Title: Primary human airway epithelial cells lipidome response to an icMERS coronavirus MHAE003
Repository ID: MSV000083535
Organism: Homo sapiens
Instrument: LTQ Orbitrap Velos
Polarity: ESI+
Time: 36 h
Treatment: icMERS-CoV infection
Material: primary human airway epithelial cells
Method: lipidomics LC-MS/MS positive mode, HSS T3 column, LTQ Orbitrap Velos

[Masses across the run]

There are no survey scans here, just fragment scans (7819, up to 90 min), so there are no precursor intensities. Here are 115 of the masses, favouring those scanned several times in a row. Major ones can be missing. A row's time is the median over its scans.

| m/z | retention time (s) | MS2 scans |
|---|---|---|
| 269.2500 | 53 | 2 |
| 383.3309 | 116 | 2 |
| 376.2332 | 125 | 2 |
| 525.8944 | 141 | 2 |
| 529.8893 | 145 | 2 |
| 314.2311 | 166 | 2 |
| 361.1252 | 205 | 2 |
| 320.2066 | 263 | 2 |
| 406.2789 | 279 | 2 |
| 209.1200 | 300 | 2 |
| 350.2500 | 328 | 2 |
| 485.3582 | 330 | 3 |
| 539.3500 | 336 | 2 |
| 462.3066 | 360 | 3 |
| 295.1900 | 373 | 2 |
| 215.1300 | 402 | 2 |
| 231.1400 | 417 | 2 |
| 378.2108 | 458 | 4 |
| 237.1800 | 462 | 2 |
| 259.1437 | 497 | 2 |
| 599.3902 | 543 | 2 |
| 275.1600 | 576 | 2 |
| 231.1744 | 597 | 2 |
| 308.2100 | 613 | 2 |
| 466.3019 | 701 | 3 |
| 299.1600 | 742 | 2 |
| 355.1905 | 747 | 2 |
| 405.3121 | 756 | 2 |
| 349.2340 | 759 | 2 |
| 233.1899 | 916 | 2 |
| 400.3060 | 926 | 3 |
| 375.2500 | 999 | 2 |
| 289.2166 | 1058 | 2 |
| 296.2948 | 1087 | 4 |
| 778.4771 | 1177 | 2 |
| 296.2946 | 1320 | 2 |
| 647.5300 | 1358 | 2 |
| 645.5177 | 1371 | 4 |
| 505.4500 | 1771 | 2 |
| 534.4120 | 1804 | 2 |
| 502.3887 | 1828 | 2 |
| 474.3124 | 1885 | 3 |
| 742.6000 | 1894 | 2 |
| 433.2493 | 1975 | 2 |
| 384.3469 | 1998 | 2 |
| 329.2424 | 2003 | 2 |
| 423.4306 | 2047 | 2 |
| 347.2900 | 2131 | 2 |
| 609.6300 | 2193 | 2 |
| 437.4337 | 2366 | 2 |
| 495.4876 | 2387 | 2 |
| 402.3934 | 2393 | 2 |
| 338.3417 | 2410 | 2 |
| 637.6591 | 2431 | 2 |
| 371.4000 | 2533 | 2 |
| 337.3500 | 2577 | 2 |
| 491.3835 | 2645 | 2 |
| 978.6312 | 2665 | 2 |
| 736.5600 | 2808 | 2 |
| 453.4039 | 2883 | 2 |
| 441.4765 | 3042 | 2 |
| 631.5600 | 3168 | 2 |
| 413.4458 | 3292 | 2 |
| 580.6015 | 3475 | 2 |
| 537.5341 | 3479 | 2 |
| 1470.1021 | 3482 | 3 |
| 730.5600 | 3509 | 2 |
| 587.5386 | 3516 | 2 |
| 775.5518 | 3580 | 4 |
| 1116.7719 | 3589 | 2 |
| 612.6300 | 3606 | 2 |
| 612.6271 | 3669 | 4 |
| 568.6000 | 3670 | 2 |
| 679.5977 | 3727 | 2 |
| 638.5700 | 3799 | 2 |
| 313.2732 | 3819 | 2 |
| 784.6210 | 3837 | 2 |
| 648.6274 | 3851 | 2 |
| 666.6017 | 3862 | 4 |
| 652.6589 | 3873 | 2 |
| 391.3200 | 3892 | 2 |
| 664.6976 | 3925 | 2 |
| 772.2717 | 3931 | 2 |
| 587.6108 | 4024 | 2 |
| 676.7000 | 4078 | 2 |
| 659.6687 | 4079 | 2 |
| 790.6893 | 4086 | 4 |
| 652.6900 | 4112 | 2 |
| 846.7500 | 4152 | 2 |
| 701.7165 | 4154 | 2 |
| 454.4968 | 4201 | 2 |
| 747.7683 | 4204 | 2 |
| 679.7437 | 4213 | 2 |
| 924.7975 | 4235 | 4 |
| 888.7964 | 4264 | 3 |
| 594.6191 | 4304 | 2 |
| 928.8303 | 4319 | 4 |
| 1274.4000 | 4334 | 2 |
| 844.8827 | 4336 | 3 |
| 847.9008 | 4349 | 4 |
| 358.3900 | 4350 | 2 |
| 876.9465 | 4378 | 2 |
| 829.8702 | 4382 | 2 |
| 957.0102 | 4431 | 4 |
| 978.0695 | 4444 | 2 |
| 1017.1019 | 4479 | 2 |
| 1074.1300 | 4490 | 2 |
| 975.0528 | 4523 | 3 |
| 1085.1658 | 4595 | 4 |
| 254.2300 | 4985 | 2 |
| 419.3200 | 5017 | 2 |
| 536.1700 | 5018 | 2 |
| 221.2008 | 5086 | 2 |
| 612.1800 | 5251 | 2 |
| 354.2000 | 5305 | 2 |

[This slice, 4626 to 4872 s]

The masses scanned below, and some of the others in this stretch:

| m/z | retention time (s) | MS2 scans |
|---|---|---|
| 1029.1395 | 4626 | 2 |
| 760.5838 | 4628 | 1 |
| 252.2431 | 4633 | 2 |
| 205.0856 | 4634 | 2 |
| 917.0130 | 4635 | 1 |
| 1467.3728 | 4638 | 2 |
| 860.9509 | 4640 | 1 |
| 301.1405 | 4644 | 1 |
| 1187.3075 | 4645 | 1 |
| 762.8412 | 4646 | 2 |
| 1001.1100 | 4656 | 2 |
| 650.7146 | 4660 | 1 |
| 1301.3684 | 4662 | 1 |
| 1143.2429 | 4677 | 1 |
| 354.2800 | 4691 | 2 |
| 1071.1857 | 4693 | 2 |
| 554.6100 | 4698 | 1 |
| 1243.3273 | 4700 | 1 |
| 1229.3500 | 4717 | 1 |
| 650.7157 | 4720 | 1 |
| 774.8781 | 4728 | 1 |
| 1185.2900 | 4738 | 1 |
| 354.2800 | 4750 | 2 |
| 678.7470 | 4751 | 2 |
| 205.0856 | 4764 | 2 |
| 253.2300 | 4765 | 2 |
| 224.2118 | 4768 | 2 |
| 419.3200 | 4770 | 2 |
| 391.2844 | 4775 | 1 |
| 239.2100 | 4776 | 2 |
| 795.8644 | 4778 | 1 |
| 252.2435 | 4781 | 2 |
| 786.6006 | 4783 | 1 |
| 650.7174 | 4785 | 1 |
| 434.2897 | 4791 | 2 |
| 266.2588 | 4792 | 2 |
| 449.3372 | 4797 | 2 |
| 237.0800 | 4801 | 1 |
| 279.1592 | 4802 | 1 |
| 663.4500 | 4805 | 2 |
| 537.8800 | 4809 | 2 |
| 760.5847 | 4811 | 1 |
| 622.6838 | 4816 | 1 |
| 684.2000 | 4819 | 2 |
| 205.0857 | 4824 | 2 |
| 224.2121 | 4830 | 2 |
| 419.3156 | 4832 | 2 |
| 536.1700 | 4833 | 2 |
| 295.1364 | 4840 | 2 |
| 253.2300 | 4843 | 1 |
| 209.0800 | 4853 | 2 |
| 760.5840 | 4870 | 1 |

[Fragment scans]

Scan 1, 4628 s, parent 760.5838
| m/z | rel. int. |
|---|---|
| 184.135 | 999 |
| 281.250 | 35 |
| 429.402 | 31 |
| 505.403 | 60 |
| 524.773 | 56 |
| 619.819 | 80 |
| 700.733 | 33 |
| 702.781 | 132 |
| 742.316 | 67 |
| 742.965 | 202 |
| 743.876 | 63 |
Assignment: Best ion formula, uncertain: C42H83NO8P+. A better scan would help confirm this. Some main peaks are unassigned, so the spectrum may be mixed.

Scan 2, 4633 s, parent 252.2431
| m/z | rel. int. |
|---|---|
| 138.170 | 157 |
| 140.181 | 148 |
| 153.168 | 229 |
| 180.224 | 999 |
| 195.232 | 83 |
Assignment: The ion is C15H30N3+. A better scan would help confirm this. Some main peaks are unassigned, so the spectrum may be mixed.

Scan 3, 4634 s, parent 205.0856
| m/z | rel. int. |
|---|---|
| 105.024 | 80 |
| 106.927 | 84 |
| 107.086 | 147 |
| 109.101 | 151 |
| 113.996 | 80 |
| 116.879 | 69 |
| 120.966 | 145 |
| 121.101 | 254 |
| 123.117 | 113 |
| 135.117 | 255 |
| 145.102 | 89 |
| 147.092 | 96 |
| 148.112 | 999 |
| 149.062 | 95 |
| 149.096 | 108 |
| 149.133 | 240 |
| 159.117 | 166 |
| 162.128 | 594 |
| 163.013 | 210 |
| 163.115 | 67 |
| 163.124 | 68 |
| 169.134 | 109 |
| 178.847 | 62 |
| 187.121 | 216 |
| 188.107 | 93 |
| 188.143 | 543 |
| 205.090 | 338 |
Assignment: Best ion formula, uncertain: C12H13O3+. A better scan would help confirm this.

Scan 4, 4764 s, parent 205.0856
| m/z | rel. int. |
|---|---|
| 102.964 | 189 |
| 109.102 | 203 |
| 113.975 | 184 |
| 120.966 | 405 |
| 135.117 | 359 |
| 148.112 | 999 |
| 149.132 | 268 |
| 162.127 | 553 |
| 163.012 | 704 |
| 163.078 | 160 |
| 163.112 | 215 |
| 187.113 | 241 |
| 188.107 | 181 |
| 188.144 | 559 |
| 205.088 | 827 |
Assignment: By mass alone: 109.102 C8H13+.

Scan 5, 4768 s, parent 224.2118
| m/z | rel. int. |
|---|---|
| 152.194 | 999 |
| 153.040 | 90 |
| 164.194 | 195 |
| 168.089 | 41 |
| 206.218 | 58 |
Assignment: The ion is C13H26N3+. A better scan would help confirm this. Some main peaks are unassigned, so the spectrum may be mixed.

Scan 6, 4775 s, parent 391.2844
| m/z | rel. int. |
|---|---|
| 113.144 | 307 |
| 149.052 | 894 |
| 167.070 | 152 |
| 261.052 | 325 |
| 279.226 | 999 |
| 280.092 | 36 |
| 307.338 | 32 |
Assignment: Likely siloxane background ion. A better scan would help confirm this.

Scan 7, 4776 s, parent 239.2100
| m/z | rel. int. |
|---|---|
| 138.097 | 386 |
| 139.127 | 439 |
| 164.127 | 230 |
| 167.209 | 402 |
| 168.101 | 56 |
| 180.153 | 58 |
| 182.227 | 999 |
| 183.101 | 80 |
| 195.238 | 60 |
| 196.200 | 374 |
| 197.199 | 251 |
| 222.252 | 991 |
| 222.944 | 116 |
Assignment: The ion is C14H27N2O+. A better scan would help confirm this. Some main peaks are unassigned, so the spectrum may be mixed.

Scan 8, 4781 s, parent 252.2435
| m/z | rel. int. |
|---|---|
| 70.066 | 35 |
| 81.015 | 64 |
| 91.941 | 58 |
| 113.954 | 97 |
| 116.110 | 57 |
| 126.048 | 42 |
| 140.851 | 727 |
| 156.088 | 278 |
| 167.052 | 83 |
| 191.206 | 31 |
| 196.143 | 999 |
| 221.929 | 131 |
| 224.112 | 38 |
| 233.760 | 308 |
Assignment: The ion is C15H30N3+. A better scan would help confirm this. Some main peaks are unassigned, so the spectrum may be mixed.

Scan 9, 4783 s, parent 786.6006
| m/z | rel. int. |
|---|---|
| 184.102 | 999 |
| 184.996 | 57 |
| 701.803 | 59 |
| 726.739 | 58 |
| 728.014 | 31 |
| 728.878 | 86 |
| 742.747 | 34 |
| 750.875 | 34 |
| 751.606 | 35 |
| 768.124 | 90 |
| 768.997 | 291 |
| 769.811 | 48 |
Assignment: Best ion formula, uncertain: C44H85NO8P+.

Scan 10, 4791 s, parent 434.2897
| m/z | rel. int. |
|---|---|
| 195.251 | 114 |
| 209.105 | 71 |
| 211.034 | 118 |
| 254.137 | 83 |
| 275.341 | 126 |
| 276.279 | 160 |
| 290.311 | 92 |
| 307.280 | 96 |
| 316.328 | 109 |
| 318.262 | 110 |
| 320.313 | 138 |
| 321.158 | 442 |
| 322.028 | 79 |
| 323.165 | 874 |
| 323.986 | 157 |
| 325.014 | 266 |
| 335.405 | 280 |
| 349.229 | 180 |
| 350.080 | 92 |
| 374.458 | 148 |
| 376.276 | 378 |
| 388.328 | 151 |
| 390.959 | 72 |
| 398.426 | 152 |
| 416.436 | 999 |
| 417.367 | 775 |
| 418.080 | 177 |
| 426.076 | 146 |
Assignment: Best ion formula, uncertain: C25H40NO5+. Some main peaks are unassigned, so the spectrum may be mixed.

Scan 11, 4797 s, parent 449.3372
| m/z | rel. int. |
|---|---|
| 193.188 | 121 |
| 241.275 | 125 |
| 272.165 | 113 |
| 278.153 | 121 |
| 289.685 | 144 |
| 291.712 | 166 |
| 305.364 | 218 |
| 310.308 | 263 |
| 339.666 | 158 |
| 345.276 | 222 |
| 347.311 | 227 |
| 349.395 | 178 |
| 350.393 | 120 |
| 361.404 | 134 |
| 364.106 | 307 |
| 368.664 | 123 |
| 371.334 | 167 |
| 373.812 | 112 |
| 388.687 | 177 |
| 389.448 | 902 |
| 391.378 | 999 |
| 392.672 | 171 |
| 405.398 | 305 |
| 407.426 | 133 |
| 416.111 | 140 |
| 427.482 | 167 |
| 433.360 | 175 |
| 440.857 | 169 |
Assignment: Best ion formula, uncertain: C26H45N2O4+. A better scan would help confirm this. Some main peaks are unassigned, so the spectrum may be mixed.

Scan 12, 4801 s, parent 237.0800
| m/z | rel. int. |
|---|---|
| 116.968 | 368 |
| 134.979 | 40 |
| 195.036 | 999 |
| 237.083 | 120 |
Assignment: Likely inorganic or metal-containing ion.

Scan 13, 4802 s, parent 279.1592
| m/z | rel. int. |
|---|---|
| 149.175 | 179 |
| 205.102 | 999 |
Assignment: Best ion formula, uncertain: C16H23O4+. A better scan would help confirm this.

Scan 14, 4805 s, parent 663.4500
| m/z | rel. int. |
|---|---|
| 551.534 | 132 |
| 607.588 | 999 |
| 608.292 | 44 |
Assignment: The ion is C42H64O4P+. A better scan would help confirm this. Some main peaks are unassigned, so the spectrum may be mixed.

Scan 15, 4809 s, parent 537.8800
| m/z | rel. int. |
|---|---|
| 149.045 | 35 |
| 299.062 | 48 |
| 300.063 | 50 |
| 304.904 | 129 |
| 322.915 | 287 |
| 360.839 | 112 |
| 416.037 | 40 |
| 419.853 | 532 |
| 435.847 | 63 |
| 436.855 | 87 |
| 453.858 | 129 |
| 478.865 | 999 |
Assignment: Likely inorganic or metal-containing ion.

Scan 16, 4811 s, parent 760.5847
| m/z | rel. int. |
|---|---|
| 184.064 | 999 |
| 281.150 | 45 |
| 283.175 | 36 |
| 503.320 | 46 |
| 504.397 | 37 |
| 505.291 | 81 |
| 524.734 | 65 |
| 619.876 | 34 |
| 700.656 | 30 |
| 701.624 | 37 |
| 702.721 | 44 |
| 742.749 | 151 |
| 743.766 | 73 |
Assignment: Best ion formula, uncertain: C42H83NO8P+. Class: Glycerophospholipids.
Fragment ions:
281.150: C12H26O5P+
505.291: C25H46O8P+

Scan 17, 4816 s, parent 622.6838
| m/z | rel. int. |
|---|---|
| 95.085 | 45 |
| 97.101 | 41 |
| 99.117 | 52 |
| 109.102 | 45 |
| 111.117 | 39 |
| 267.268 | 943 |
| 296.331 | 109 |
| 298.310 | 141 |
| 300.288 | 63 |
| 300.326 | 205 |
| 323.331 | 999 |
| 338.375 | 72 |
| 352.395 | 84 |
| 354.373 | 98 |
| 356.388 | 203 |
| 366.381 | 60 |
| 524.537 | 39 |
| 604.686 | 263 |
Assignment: Likely inorganic or metal-containing ion. A better scan would help confirm this.

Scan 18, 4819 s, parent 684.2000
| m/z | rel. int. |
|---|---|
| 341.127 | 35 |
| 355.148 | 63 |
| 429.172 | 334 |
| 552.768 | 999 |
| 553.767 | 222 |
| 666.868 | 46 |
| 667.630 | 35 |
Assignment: Likely siloxane background ion. A better scan would help confirm this.

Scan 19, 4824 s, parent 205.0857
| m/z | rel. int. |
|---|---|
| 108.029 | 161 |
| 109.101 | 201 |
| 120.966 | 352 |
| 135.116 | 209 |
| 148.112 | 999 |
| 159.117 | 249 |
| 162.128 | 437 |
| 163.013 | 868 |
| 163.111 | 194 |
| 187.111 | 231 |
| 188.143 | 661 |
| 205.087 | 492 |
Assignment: Unassigned.

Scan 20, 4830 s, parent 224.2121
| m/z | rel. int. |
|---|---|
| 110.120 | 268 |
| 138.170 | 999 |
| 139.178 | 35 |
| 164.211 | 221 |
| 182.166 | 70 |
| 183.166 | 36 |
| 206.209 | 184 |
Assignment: The ion is C13H26N3+. A better scan would help confirm this. Some main peaks are unassigned, so the spectrum may be mixed.

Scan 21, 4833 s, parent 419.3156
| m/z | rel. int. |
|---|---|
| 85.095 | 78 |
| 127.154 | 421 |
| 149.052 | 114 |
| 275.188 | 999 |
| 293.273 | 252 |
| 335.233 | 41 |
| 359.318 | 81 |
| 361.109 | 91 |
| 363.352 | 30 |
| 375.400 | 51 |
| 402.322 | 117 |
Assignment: Best ion formula, uncertain: C26H43O4+. A better scan would help confirm this. Some main peaks are unassigned, so the spectrum may be mixed.

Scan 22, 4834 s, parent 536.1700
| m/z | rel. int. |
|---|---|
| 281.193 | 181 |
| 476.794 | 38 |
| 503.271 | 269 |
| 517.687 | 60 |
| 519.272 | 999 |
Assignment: Likely siloxane background ion. A better scan would help confirm this.

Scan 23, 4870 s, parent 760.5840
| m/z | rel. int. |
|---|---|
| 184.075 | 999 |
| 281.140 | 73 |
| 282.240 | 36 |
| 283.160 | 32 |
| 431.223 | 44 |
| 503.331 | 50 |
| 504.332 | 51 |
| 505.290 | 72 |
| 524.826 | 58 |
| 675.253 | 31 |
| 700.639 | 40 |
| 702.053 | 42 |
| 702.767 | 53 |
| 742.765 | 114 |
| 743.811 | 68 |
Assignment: PC 34:1, C42H82NO8P, [M+H]+; phosphatidylcholine by its class-specific fragments. Only the total of carbons and double bonds is known.
Fragment ions:
184.075: C12H10NO+
505.290: C25H46O8P+

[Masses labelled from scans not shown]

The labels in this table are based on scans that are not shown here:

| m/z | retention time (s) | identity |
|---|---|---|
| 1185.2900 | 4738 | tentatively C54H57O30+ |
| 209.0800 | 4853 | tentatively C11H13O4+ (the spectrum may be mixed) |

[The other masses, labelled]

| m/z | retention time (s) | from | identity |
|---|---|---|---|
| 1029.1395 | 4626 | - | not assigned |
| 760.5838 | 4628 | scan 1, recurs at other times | tentatively C42H83NO8P+ (the spectrum may be mixed) (perhaps background, or a peak's tail) |
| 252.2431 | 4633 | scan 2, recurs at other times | probably C15H30N3+ (the spectrum may be mixed) (perhaps background, or a peak's tail) |
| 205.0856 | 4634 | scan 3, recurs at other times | tentatively C12H13O3+ (perhaps background, or a peak's tail) |
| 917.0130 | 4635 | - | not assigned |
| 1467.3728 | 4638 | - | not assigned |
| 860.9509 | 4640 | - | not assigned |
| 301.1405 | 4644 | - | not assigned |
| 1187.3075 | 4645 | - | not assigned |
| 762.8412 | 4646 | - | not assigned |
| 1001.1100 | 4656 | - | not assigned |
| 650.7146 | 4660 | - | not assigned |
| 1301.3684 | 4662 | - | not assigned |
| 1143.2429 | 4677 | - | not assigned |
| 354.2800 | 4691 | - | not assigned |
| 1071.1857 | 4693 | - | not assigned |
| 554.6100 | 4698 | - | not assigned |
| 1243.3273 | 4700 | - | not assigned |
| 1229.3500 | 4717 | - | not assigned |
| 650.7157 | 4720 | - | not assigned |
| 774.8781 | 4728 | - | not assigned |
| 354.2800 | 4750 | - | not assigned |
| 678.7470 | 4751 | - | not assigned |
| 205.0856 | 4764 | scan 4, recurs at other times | not assigned (perhaps background, or a peak's tail) |
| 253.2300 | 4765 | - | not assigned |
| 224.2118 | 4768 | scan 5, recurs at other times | probably C13H26N3+ (the spectrum may be mixed) (perhaps background, or a peak's tail) |
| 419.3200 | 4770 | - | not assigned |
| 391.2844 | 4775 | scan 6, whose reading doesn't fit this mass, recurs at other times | not assigned (perhaps background, or a peak's tail) |
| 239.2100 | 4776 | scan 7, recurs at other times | probably C14H27N2O+ (the spectrum may be mixed) (perhaps background, or a peak's tail) |
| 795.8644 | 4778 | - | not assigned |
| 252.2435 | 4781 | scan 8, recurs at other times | probably C15H30N3+ (the spectrum may be mixed) (perhaps background, or a peak's tail) |
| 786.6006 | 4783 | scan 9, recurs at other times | tentatively C44H85NO8P+ (perhaps background, or a peak's tail) |
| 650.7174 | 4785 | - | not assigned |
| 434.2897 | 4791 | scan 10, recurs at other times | tentatively C25H40NO5+ (the spectrum may be mixed) (perhaps background, or a peak's tail) |
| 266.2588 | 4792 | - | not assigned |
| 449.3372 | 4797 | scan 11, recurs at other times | tentatively C26H45N2O4+ (the spectrum may be mixed) (perhaps background, or a peak's tail) |
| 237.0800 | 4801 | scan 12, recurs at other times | probably an inorganic or metal-containing ion (perhaps background, or a peak's tail) |
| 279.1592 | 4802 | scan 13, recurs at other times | tentatively C16H23O4+ (perhaps background, or a peak's tail) |
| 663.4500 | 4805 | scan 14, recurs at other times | probably C42H64O4P+ (the spectrum may be mixed) (perhaps background, or a peak's tail) |
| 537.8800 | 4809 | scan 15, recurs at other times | probably an inorganic or metal-containing ion (perhaps background, or a peak's tail) |
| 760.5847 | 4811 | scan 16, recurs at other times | tentatively C42H83NO8P+ (perhaps background, or a peak's tail) |
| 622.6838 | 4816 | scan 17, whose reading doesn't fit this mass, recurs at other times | not assigned (perhaps background, or a peak's tail) |
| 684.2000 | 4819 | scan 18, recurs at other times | probably a siloxane background ion (perhaps background, or a peak's tail) |
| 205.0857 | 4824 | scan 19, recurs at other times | not assigned (perhaps background, or a peak's tail) |
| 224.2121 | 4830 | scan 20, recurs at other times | probably C13H26N3+ (the spectrum may be mixed) (perhaps background, or a peak's tail) |
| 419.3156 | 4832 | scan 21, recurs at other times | tentatively C26H43O4+ (the spectrum may be mixed) (perhaps background, or a peak's tail) |
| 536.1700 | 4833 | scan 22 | probably a siloxane background ion |
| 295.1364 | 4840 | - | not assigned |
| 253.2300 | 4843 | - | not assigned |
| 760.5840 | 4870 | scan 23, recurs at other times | PC 34:1, C42H82NO8P [M+H]+ (perhaps background, or a peak's tail) |